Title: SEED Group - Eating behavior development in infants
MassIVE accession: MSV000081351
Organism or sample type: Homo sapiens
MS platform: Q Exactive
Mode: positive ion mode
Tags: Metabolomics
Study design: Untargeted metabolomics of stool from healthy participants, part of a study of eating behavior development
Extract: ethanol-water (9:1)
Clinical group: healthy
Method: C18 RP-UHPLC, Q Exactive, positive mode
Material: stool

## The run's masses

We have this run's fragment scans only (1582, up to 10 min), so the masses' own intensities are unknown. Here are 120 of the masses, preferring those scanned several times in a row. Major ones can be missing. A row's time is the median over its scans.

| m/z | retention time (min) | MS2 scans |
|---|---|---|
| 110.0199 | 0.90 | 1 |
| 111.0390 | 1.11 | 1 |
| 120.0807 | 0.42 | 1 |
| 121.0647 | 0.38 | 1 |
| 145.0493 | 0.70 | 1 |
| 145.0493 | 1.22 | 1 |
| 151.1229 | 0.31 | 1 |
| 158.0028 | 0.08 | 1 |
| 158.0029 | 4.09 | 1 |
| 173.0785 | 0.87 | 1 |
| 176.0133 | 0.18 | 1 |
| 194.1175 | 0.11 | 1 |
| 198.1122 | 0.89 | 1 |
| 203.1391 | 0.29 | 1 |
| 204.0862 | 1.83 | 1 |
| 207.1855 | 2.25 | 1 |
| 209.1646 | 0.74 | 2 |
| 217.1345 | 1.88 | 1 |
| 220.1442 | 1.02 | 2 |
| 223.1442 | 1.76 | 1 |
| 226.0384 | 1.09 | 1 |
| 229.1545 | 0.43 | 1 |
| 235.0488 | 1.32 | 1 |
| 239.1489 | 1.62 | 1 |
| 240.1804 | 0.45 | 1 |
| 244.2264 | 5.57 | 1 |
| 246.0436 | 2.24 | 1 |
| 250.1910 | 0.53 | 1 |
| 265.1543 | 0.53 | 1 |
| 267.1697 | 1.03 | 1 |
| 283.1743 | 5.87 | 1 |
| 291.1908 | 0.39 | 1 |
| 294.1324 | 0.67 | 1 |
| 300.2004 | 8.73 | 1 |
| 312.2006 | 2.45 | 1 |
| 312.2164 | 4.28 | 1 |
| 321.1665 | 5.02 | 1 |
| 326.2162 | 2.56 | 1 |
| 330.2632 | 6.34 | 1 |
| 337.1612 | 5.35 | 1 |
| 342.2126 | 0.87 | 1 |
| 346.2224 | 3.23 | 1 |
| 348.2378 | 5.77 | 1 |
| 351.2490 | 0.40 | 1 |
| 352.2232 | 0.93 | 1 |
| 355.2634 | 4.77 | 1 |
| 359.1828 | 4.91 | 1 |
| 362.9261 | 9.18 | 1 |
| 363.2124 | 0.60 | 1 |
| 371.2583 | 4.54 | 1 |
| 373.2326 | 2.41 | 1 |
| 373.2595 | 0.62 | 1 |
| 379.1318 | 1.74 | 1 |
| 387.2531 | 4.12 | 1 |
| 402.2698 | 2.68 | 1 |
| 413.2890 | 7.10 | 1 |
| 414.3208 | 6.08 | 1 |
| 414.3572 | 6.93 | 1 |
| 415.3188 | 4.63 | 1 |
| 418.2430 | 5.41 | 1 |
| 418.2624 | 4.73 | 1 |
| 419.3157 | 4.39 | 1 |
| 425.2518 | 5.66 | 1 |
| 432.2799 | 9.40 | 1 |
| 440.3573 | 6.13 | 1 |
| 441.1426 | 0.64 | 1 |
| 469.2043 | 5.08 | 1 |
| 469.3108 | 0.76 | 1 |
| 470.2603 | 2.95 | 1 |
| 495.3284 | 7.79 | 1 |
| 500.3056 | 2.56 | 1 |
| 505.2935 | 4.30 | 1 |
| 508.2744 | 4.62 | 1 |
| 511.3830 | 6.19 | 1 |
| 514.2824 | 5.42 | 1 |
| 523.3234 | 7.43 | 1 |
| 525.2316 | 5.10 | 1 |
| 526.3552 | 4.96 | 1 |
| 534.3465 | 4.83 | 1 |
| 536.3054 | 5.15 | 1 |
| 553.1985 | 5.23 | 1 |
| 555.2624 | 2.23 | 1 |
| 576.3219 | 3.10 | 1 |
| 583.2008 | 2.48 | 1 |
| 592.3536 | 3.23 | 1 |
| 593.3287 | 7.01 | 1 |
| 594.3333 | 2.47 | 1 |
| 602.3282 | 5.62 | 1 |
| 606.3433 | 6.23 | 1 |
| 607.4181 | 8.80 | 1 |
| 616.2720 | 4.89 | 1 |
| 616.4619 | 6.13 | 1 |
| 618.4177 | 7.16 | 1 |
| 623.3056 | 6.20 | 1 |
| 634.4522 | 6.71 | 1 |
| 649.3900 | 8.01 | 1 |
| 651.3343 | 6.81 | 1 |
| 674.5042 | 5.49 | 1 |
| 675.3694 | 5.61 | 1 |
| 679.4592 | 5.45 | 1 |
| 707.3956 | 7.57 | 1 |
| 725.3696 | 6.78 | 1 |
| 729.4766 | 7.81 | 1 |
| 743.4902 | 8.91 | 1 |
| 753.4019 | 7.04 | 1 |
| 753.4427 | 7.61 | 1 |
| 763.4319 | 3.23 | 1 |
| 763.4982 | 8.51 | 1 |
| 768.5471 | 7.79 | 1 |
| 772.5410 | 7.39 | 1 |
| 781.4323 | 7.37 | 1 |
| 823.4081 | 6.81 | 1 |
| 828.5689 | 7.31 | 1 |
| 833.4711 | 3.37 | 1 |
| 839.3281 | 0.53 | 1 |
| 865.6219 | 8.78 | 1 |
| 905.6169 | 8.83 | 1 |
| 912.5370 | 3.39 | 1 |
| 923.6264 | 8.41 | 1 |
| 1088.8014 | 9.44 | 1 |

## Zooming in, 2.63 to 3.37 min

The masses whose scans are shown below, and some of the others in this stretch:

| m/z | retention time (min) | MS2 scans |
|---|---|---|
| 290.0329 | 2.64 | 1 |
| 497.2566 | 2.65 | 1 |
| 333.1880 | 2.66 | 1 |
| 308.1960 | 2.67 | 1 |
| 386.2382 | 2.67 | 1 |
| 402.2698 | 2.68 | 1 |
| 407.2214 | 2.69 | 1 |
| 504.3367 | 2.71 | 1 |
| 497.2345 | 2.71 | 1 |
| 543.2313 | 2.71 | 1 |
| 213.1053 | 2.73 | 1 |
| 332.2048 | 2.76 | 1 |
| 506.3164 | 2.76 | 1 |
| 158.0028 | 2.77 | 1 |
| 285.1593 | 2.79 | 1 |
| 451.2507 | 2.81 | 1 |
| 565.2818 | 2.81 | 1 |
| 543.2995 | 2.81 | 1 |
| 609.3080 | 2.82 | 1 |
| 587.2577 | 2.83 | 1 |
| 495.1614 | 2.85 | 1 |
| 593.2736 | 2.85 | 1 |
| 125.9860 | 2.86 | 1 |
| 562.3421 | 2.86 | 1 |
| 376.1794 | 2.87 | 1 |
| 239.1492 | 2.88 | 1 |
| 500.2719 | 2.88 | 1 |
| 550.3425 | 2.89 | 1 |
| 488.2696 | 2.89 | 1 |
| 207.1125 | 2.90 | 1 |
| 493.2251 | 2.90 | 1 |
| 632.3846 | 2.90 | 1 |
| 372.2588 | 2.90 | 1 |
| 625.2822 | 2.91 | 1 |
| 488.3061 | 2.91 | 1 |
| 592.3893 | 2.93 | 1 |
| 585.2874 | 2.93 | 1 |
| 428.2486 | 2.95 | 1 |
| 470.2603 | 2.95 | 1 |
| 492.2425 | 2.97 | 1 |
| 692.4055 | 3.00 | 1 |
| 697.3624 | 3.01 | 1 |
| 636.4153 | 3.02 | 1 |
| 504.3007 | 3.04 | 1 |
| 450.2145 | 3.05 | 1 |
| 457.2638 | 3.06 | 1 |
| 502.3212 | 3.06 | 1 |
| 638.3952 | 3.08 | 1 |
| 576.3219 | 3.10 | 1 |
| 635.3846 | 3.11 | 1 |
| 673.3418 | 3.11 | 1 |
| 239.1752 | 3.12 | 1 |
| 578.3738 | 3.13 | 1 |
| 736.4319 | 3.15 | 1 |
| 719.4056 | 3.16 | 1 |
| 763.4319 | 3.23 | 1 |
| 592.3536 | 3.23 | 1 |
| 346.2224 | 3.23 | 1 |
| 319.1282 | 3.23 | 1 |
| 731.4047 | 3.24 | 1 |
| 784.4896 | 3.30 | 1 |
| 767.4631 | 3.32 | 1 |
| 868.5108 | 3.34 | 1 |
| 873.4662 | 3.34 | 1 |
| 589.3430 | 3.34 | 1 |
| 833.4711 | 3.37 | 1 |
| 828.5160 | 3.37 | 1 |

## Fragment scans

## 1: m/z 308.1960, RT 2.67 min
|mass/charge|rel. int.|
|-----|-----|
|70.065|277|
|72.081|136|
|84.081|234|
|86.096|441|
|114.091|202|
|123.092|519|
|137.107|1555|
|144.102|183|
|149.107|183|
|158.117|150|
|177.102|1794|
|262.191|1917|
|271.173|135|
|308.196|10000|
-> Ion formula C16H26N3O3+; adduct and structure open. Likely class: Carboxylic acids and derivatives.
Annotated peaks: 70.065 = C4H8N+; 72.081 = C4H10N+; 84.081 = C5H10N+; 86.096 = C5H12N+; 114.091 = C6H12NO+; 123.092 = C7H11N2+; 137.107 = C8H13N2+; 144.102 = C7H14NO2+; 149.107 = C9H13N2+; 158.117 = C8H16NO2+; 177.102 = C10H13N2O+; 262.191 = C15H24N3O+; 308.196 = precursor

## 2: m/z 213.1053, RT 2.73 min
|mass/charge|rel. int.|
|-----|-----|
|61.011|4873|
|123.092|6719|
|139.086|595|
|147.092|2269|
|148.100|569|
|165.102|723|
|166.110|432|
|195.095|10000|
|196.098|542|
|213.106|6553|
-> C10H17N2OS+; most likely C10H16N2OS as [M+H]+. No structure assigned. Likely class: Diazines.
Annotated peaks: 61.011 = C2H5S+; 123.092 = C7H11N2+; 139.086 = C7H11N2O+; 147.092 = C9H11N2+; 165.102 = C9H13N2O+; 195.095 = C10H15N2S+; 213.106 = precursor

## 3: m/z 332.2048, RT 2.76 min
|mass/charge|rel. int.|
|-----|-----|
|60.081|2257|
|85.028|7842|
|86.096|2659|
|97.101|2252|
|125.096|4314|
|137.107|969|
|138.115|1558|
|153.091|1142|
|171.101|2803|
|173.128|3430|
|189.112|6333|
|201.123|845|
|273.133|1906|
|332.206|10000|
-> Fragments are those of a acylcarnitine. Mass fits CAR 9:1;O2, C16H29NO6, as [M+H]+.
Annotated peaks: 60.081 = C3H10N+; 85.028 = C4H5O2+; 86.096 = C5H12N+; 97.101 = C7H13+; 125.096 = C8H13O+; 153.091 = C9H13O2+; 171.101 = C9H15O3+; 189.112 = C9H17O4+; 273.133 = C13H21O6+; 332.206 = precursor

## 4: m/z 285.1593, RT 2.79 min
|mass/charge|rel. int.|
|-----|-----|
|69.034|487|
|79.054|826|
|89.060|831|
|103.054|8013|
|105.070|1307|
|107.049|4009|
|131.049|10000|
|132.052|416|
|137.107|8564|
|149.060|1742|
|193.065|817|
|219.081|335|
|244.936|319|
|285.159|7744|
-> Ion formula C17H21N2O2+; adduct and structure open.
Annotated peaks: 69.034 = C4H5O+; 79.054 = C6H7+; 103.054 = C8H7+; 105.070 = C8H9+; 107.049 = C7H7O+; 131.049 = C9H7O+; 137.107 = C8H13N2+; 149.060 = C9H9O2+; 193.065 = C14H9O+; 285.159 = precursor

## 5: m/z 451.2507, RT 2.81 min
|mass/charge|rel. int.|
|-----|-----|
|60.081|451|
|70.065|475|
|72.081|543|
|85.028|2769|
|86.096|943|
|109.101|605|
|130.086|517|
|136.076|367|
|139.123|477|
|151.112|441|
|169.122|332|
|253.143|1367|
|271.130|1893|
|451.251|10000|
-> Small ions: 139.123 C8H15N2+, 136.076 C8H10NO+, 130.086 C6H12NO2+, 109.101 C8H13+, 86.096 C5H12N+, 85.028 C4H5O2+, 72.081 C4H10N+, 70.065 C4H8N+, 60.081 C3H10N+. Possible markers: 86.096 (leucine or isoleucine immonium), 85.028 (the acylcarnitine marker), 70.065 (proline immonium). Ranked ion formulas (unconfirmed): C17H35N6O8+, score 0.10. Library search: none.

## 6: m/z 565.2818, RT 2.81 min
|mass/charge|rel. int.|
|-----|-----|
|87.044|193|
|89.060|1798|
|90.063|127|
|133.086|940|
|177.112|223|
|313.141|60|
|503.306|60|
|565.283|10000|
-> C24H46NaO13+; most likely C24H46O13 as [M+Na]+. No structure assigned. Another ion of the same compound would help confirm this.
Annotated peaks: 87.044 = C4H7O2+; 89.060 = C4H9O2+; 177.112 = C8H17O4+; 565.283 = precursor

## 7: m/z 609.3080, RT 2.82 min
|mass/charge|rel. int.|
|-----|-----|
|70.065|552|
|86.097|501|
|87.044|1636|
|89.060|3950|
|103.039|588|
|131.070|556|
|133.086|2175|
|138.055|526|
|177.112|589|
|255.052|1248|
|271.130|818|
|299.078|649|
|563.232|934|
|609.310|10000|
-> Small ions: 138.055 C7H8NO2+, 131.070 C6H11O3+, 103.039 C4H7O3+, 89.060 C4H9O2+, 87.044 C4H7O2+, 86.097 C5H12N+, 70.065 C4H8N+. Possible markers: 89.060 (polyethylene glycol unit). No confident formula. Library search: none.

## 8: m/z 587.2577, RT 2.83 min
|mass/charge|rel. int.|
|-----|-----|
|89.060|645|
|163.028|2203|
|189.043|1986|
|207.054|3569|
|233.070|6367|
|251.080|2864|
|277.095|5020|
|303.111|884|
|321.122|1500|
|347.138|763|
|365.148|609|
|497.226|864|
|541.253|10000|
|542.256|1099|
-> Precursor loses CH2O2 to 541.253. Small ions: 89.060 C4H9O2+. No confident formula. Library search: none.

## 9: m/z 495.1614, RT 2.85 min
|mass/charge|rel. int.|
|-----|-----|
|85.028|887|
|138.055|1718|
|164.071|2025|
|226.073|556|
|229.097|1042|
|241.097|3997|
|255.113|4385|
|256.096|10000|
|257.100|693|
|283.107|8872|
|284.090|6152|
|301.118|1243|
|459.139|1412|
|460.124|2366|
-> Best ion formula, uncertain: C22H27N2O11+.
Annotated peaks: 85.028 = C4H5O2+; 138.055 = C7H8NO2+; 164.071 = C9H10NO2+; 229.097 = C13H13N2O2+; 241.097 = C14H13N2O2+; 255.113 = C15H15N2O2+; 256.096 = C15H14NO3+; 283.107 = C16H15N2O3+; 284.090 = C13H16O7+•; 301.118 = C16H17N2O4+; 459.139 = C22H23N2O9+; 460.124 = C22H22NO10+

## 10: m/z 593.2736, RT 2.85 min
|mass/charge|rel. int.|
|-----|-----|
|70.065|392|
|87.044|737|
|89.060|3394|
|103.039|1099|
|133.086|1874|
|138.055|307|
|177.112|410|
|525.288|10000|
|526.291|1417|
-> Small ions: 103.039 C4H7O3+, 89.060 C4H9O2+, 87.044 C4H7O2+. Possible markers: 89.060 (polyethylene glycol unit). No confident formula. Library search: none.

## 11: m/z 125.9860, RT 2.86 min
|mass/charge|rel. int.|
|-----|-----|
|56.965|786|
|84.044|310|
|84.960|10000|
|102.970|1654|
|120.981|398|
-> Probably not a sample metabolite as such: calcium adduct ion, CaC3H4NO2+.

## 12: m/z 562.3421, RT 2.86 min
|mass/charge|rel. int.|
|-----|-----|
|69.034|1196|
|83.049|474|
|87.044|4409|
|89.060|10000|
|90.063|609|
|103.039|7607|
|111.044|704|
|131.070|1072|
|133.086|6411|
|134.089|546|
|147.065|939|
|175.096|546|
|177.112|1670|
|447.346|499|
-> C24H52NO13+; most likely C24H48O13 as [M+NH4]+. No structure assigned.
Annotated peaks: 69.034 = C4H5O+; 83.049 = C5H7O+; 87.044 = C4H7O2+; 89.060 = C4H9O2+; 103.039 = C4H7O3+; 111.044 = C6H7O2+; 131.070 = C6H11O3+; 147.065 = C6H11O4+; 175.096 = C8H15O4+; 177.112 = C8H17O4+
Ranked candidates for C24H48O13 [M+NH4]+: 40% COC(=O)CCOCCOCCOCCOCCOCCOCCOCCOCCOCCOCCO; 4% O=C(O)CCCOCCOCCOCCOCCOCCOCCOCCOCCOCCOCCO (in silico); 56% none of these

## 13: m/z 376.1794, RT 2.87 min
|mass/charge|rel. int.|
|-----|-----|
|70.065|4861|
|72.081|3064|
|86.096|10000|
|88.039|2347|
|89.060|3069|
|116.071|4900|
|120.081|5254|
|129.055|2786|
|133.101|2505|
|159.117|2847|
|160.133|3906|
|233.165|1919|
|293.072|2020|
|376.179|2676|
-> Best ion formula, uncertain: C17H30NO6S+. A better scan would help confirm this.
Annotated peaks: 70.065 = C4H8N+; 72.081 = C4H10N+; 86.096 = C5H12N+; 88.039 = C3H6NO2+; 89.060 = C4H9O2+; 116.071 = C5H10NO2+; 120.081 = C8H10N+; 129.055 = C6H9O3+; 159.117 = C12H15+; 160.133 = C8H18NO2+; 376.179 = precursor

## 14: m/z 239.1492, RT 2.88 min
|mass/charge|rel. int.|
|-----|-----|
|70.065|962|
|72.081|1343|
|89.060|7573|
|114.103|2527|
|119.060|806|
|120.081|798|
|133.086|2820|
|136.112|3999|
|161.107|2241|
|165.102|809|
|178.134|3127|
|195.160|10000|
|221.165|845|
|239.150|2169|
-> Ion formula C11H19N4O2+; adduct and structure open. A better scan would help confirm this.
Annotated peaks: 70.065 = C4H8N+; 72.081 = C4H10N+; 114.103 = C5H12N3+; 119.060 = C7H7N2+; 120.081 = C8H10N+; 136.112 = C9H14N+; 161.107 = C10H13N2+; 165.102 = C9H13N2O+; 178.134 = C10H16N3+; 195.160 = C10H19N4+; 239.150 = precursor

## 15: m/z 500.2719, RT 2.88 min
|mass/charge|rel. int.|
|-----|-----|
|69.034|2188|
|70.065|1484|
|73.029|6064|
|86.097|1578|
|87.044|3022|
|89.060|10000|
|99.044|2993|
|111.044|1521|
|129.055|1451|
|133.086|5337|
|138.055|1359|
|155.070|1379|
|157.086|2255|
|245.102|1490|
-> Best ion formula, uncertain: C27H38N3O6+. A better scan would help confirm this.
Annotated peaks: 69.034 = C4H5O+; 70.065 = C4H8N+; 73.029 = C3H5O2+; 86.097 = C5H12N+; 87.044 = C4H7O2+; 99.044 = C5H7O2+; 111.044 = C6H7O2+; 129.055 = C6H9O3+; 138.055 = C7H8NO2+; 155.070 = C8H11O3+; 157.086 = C8H13O3+; 245.102 = C11H17O6+

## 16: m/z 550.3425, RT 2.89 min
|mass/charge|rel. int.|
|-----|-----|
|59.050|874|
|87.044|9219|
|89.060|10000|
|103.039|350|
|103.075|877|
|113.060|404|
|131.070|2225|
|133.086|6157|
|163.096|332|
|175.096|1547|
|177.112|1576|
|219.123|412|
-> C23H52NO13+; most likely C23H48O13 as [M+NH4]+. No structure assigned.
Annotated peaks: 59.050 = C3H7O+; 87.044 = C4H7O2+; 89.060 = C4H9O2+; 103.075 = C5H11O2+; 113.060 = C6H9O2+; 131.070 = C6H11O3+; 175.096 = C8H15O4+; 177.112 = C8H17O4+; 219.123 = C10H19O5+

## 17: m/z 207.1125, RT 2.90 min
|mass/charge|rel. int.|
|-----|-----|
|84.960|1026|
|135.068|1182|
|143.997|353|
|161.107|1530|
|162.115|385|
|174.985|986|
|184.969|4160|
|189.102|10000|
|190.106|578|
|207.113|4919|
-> Ion formula C11H15N2O2+; adduct and structure open.
Annotated peaks: 135.068 = C8H9NO+•; 161.107 = C10H13N2+; 189.102 = C11H13N2O+; 207.113 = precursor

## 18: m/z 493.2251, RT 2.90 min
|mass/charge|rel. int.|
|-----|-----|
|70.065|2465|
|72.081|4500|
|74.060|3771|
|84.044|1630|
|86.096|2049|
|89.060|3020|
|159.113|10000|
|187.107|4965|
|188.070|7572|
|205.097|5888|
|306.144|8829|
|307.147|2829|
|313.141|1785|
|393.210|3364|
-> Small ions: 159.113 C7H15N2O2+, 89.060 C4H9O2+, 86.096 C5H12N+, 84.044 C4H6NO+, 74.060 C3H8NO+, 72.081 C4H10N+, 70.065 C4H8N+. Possible markers: 89.060 (polyethylene glycol unit), 86.096 (leucine or isoleucine immonium), 84.044 (glutamate or glutamine fragment). No confident formula. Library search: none.

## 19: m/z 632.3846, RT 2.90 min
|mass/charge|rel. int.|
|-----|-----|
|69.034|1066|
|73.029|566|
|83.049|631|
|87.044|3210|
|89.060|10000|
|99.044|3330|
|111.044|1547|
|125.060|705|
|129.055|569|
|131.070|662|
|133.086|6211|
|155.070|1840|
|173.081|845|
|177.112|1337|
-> Best ion formula, uncertain: C28H58NO14+.
Annotated peaks: 69.034 = C4H5O+; 73.029 = C3H5O2+; 83.049 = C5H7O+; 87.044 = C4H7O2+; 89.060 = C4H9O2+; 99.044 = C5H7O2+; 111.044 = C6H7O2+; 125.060 = C7H9O2+; 129.055 = C6H9O3+; 131.070 = C6H11O3+; 155.070 = C8H11O3+; 173.081 = C8H13O4+; 177.112 = C8H17O4+

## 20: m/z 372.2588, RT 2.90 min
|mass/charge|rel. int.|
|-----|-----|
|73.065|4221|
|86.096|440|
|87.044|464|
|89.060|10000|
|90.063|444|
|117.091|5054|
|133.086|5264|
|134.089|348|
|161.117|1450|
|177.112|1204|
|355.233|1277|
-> Likely CCOCCOCCOCCOCCOCCOCCOCCO (C16H34O8, [M+NH4]+). Likely class: Organooxygen compounds.
Annotated peaks: 73.065 = C4H9O+ (piece *CCOCC); 87.044 = C4H7O2+; 89.060 = C4H9O2+; 117.091 = C6H13O2+ (piece *CCOCCOCC); 161.117 = C8H17O3+ (piece *CCOCCOCCOCC); 177.112 = C8H17O4+; 355.233 = C16H35O8+
Ranked candidates for C16H34O8 [M+NH4]+: 73% CCOCCOCCOCCOCCOCCOCCOCCO; 27% none of these

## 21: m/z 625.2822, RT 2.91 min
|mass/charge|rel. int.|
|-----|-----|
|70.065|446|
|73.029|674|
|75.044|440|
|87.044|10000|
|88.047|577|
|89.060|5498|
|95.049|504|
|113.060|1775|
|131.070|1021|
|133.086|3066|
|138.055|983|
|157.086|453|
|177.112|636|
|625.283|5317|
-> Best ion formula, uncertain: C26H50KO14+. Another ion of the same compound would help confirm this.
Annotated peaks: 73.029 = C3H5O2+; 75.044 = C3H7O2+; 87.044 = C4H7O2+; 89.060 = C4H9O2+; 95.049 = C6H7O+; 113.060 = C6H9O2+; 131.070 = C6H11O3+; 157.086 = C8H13O3+; 177.112 = C8H17O4+; 625.283 = precursor

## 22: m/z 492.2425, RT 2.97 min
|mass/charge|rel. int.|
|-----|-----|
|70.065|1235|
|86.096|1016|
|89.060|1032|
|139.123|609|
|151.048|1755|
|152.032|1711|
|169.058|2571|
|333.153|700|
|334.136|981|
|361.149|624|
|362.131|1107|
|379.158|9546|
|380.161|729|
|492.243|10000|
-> C21H35N5NaO7+; most likely C21H35N5O7 as [M+Na]+. No structure assigned.
Annotated peaks: 70.065 = C4H8N+; 86.096 = C5H12N+; 89.060 = C4H9O2+; 139.123 = C8H15N2+; 151.048 = C5H8N2NaO2+; 152.032 = C5H7NNaO3+; 169.058 = C5H10N2NaO3+; 333.153 = C14H22N4NaO4+; 361.149 = C15H22N4NaO5+; 362.131 = C15H21N3NaO6+; 379.158 = C15H24N4NaO6+; 492.243 = precursor
Ranked candidates for C21H35N5O7 [M+Na]+: 11% CCC(C)C(NC(=O)C(CCC(N)=O)NC(=O)C(NC(=O)C1CCC(=O)N1)C(C)C)C(=O)O (in silico); 3% CC(C)CC(NC(=O)C(CCC(N)=O)NC(=O)C(NC(=O)C1CCC(=O)N1)C(C)C)C(=O)O (in silico); 86% none of these

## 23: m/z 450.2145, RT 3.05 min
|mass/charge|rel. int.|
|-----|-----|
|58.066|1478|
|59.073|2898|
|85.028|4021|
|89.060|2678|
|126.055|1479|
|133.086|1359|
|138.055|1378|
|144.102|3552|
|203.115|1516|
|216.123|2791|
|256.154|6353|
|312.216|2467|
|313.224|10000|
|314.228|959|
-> Small ions: 144.102 C7H14NO2+, 138.055 C7H8NO2+, 126.055 C6H8NO2+, 89.060 C4H9O2+, 85.028 C4H5O2+, 58.066 C3H8N+. Possible markers: 89.060 (polyethylene glycol unit). Ranked ion formulas (unconfirmed): C20H36NO8S+, score 0.15. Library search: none.

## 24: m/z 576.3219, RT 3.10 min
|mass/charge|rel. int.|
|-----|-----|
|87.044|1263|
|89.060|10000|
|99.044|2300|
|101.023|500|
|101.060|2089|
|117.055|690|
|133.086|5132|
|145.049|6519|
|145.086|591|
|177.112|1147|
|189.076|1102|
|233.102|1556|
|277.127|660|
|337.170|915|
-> C24H50NO14+; most likely C24H46O14 as [M+NH4]+. No structure assigned.
Annotated peaks: 87.044 = C4H7O2+; 89.060 = C4H9O2+; 99.044 = C5H7O2+; 101.023 = C4H5O3+; 101.060 = C5H9O2+; 117.055 = C5H9O3+; 145.049 = C6H9O4+; 145.086 = C7H13O3+; 177.112 = C8H17O4+; 189.076 = C8H13O5+; 233.102 = C10H17O6+; 277.127 = C12H21O7+
Ranked candidates for C24H46O14 [M+NH4]+: 16% O=C(O)CCC(=O)OCCOCCOCCOCCOCCOCCOCCOCCOCCOCCO (in silico); 84% none of these

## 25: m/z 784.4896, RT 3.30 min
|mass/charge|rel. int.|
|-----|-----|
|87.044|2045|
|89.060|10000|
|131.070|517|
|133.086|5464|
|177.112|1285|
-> Likely HO-PEG17-OH, OCCOCCOCCOCCOCCOCCOCCOCCOCCOCCOCCOCCOCCOCCOCCOCCOCCO (C34H70O18, [M+NH4]+). Likely class: Organooxygen compounds.
Annotated peaks: 87.044 = C4H7O2+; 89.060 = C4H9O2+ (piece *CCOCCO); 131.070 = C6H11O3+; 177.112 = C8H17O4+ (piece *CCOCCOCCOCCO)
Ranked candidates for C34H70O18 [M+NH4]+: 87% HO-PEG17-OH, OCCOCCOCCOCCOCCOCCOCCOCCOCCOCCOCCOCCOCCOCCOCCOCCOCCO; 13% none of these

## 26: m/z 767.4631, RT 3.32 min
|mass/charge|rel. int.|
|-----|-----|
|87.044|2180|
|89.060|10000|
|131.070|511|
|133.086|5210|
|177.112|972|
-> Appears at about the same time as scan 25, and together they fit one molecule, C34H70O18, as [M+NH4]+ there and [M+H]+ here. Likely HO-PEG17-OH, OCCOCCOCCOCCOCCOCCOCCOCCOCCOCCOCCOCCOCCOCCOCCOCCOCCO (C34H70O18, [M+H]+). Likely class: Organooxygen compounds.
Annotated peaks: 87.044 = C4H7O2+; 89.060 = C4H9O2+ (piece *CCOCCO); 131.070 = C6H11O3+; 177.112 = C8H17O4+ (piece *CCOCCOCCOCCO)
Ranked candidates for C34H70O18 [M+H]+: 80% HO-PEG17-OH, OCCOCCOCCOCCOCCOCCOCCOCCOCCOCCOCCOCCOCCOCCOCCOCCOCCO; 20% none of these

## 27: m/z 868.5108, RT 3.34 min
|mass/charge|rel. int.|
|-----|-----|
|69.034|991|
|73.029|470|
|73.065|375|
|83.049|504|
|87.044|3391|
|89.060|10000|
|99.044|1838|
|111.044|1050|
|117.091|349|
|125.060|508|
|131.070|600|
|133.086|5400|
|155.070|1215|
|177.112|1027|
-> Small ions: 155.070 C8H11O3+, 131.070 C6H11O3+, 125.060 C7H9O2+, 111.044 C6H7O2+, 99.044 C5H7O2+, 89.060 C4H9O2+, 87.044 C4H7O2+, 83.049 C5H7O+, 69.034 C4H5O+. Possible markers: 89.060 (polyethylene glycol unit). No confident formula. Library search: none.

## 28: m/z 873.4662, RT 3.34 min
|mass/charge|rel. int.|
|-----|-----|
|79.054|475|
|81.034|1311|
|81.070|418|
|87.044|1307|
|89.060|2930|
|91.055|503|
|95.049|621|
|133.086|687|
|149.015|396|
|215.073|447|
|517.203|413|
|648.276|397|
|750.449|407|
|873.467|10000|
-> Small ions: 95.049 C6H7O+, 91.055 C7H7+, 89.060 C4H9O2+, 87.044 C4H7O2+, 81.070 C6H9+, 81.034 C5H5O+, 79.054 C6H7+. Possible markers: 91.055 (benzyl or tropylium), 89.060 (polyethylene glycol unit). No confident formula. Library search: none.

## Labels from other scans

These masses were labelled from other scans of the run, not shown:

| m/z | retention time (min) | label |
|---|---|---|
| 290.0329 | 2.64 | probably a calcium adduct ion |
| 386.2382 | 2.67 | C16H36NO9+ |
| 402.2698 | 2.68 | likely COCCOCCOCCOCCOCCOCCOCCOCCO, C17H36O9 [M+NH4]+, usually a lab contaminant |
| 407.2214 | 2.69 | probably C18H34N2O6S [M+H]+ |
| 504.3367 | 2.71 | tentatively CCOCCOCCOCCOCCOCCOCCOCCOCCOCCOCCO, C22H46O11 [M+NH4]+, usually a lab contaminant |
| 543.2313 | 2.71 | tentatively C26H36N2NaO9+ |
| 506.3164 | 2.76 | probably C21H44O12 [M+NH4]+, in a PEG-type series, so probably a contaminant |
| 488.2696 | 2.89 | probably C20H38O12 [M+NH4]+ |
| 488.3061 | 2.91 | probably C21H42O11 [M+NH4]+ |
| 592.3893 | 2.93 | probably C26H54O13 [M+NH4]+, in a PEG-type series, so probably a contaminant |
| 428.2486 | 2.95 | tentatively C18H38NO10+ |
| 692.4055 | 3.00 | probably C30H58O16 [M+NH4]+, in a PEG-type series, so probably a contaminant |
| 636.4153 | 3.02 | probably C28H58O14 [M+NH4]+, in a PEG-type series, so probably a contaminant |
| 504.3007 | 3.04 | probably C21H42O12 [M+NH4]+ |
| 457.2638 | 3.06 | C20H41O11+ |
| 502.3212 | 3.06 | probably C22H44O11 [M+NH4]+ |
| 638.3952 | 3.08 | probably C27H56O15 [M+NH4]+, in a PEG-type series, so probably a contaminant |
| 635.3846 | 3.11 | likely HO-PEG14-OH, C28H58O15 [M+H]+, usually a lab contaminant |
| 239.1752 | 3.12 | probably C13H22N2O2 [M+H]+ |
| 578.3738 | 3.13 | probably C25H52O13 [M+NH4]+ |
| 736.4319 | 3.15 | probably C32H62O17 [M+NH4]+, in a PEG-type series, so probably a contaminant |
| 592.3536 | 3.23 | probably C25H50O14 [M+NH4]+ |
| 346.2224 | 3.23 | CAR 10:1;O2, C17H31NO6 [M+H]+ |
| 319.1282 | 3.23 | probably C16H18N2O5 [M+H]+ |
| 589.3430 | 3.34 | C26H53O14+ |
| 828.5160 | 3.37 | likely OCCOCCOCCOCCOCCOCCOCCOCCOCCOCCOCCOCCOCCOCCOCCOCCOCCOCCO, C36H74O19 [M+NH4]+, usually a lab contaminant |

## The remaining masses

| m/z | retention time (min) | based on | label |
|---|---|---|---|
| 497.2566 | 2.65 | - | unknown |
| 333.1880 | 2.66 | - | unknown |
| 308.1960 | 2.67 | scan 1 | C16H26N3O3+ |
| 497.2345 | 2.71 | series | probably a PEG-type polymer or detergent, one of a series with steps of C2H4O |
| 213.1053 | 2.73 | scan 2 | probably C10H16N2OS [M+H]+ |
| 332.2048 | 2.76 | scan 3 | CAR 9:1;O2, C16H29NO6 [M+H]+ |
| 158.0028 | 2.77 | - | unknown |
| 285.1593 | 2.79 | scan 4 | C17H21N2O2+ |
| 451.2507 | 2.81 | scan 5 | unknown |
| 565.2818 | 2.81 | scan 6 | probably C24H46O13 [M+Na]+ |
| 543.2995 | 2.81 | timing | probably [M+H]+ of the molecule that gives 565.2818 (C24H46O13) |
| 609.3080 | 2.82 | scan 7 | unknown |
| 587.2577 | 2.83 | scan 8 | unknown |
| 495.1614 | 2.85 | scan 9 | tentatively C22H27N2O11+ |
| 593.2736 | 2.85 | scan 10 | unknown |
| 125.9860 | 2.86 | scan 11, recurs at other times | probably a calcium adduct ion (perhaps background, or a peak's tail) |
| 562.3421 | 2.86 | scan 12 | probably C24H48O13 [M+NH4]+ |
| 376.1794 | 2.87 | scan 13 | tentatively C17H30NO6S+ |
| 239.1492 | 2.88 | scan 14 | probably C11H19N4O2+ |
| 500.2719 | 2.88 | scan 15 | tentatively C27H38N3O6+ |
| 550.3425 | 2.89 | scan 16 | probably C23H48O13 [M+NH4]+, in a PEG-type series, so probably a contaminant |
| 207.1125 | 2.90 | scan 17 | C11H15N2O2+ |
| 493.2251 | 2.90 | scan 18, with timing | probably [M+Na]+ of the molecule that gives 488.2696 (C20H38O12) |
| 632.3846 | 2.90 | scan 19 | tentatively C28H58NO14+ |
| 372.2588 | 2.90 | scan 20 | likely CCOCCOCCOCCOCCOCCOCCOCCO, C16H34O8 [M+NH4]+, usually a lab contaminant |
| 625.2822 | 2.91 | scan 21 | tentatively C26H50KO14+ |
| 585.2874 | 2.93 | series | probably a PEG-type polymer or detergent, one of a series with steps of C2H4O |
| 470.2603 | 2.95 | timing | probably [M+H]+ of the molecule that gives 492.2425 (C21H35N5O7) |
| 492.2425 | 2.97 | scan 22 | probably C21H35N5O7 [M+Na]+ |
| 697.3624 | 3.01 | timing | probably [M+Na]+ of the molecule that gives 692.4055 (C30H58O16), in a PEG-type series, so probably a contaminant |
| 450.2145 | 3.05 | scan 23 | unknown |
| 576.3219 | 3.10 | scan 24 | probably C24H46O14 [M+NH4]+ |
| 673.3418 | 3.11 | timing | probably [M+K]+ of the molecule that gives 635.3846 (likely HO-PEG14-OH), usually a lab contaminant |
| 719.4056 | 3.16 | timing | probably [M+H]+ of the molecule that gives 736.4319 (C32H62O17), in a PEG-type series, so probably a contaminant |
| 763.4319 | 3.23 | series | probably a PEG-type polymer or detergent, one of a series with steps of C2H4O |
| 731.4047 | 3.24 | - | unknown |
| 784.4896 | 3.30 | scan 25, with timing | probably [M+NH4]+ of the molecule that gives 767.4631 (likely HO-PEG17-OH), usually a lab contaminant |
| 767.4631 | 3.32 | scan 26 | likely HO-PEG17-OH, C34H70O18 [M+H]+, usually a lab contaminant |
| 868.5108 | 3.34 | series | probably a PEG-type polymer or detergent, one of a series with steps of C2H4O |
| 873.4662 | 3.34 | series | probably a PEG-type polymer or detergent, one of a series with steps of C2H4O |
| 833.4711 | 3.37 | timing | probably [M+Na]+ of the molecule that gives 828.5160 (C36H74O19), usually a lab contaminant |

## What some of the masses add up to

- At 2.81 min, 2 masses probably come from one molecule, C24H46O13: 565.2818 [M+Na]+ and 543.2995 [M+H]+.
- At 2.89 min, 2 masses probably come from one molecule, C20H38O12: 488.2696 [M+NH4]+ and 493.2251 [M+Na]+.
- At 2.97 min, 2 masses probably come from one molecule, C21H35N5O7: 492.2425 [M+Na]+ and 470.2603 [M+H]+.
- At 3.00 min, 2 masses probably come from one molecule, C30H58O16, in a PEG-type series, so probably a contaminant: 692.4055 [M+NH4]+ and 697.3624 [M+Na]+.
- At 3.11 min, 2 masses probably come from one molecule, likely HO-PEG14-OH (C28H58O15), usually a lab contaminant: 635.3846 [M+H]+ and 673.3418 [M+K]+.
- At 3.15 min, 2 masses probably come from one molecule, C32H62O17, in a PEG-type series, so probably a contaminant: 736.4319 [M+NH4]+ and 719.4056 [M+H]+.
- At 3.32 min, 2 masses probably come from one molecule, likely HO-PEG17-OH (C34H70O18), usually a lab contaminant: 767.4631 [M+H]+ and 784.4896 [M+NH4]+.
- At 3.37 min, 2 masses probably come from one molecule, likely OCCOCCOCCOCCOCCOCCOCCOCCOCCOCCOCCOCCOCCOCCOCCOCCOCCOCCO (C36H74O19), usually a lab contaminant: 828.5160 [M+NH4]+ and 833.4711 [M+Na]+.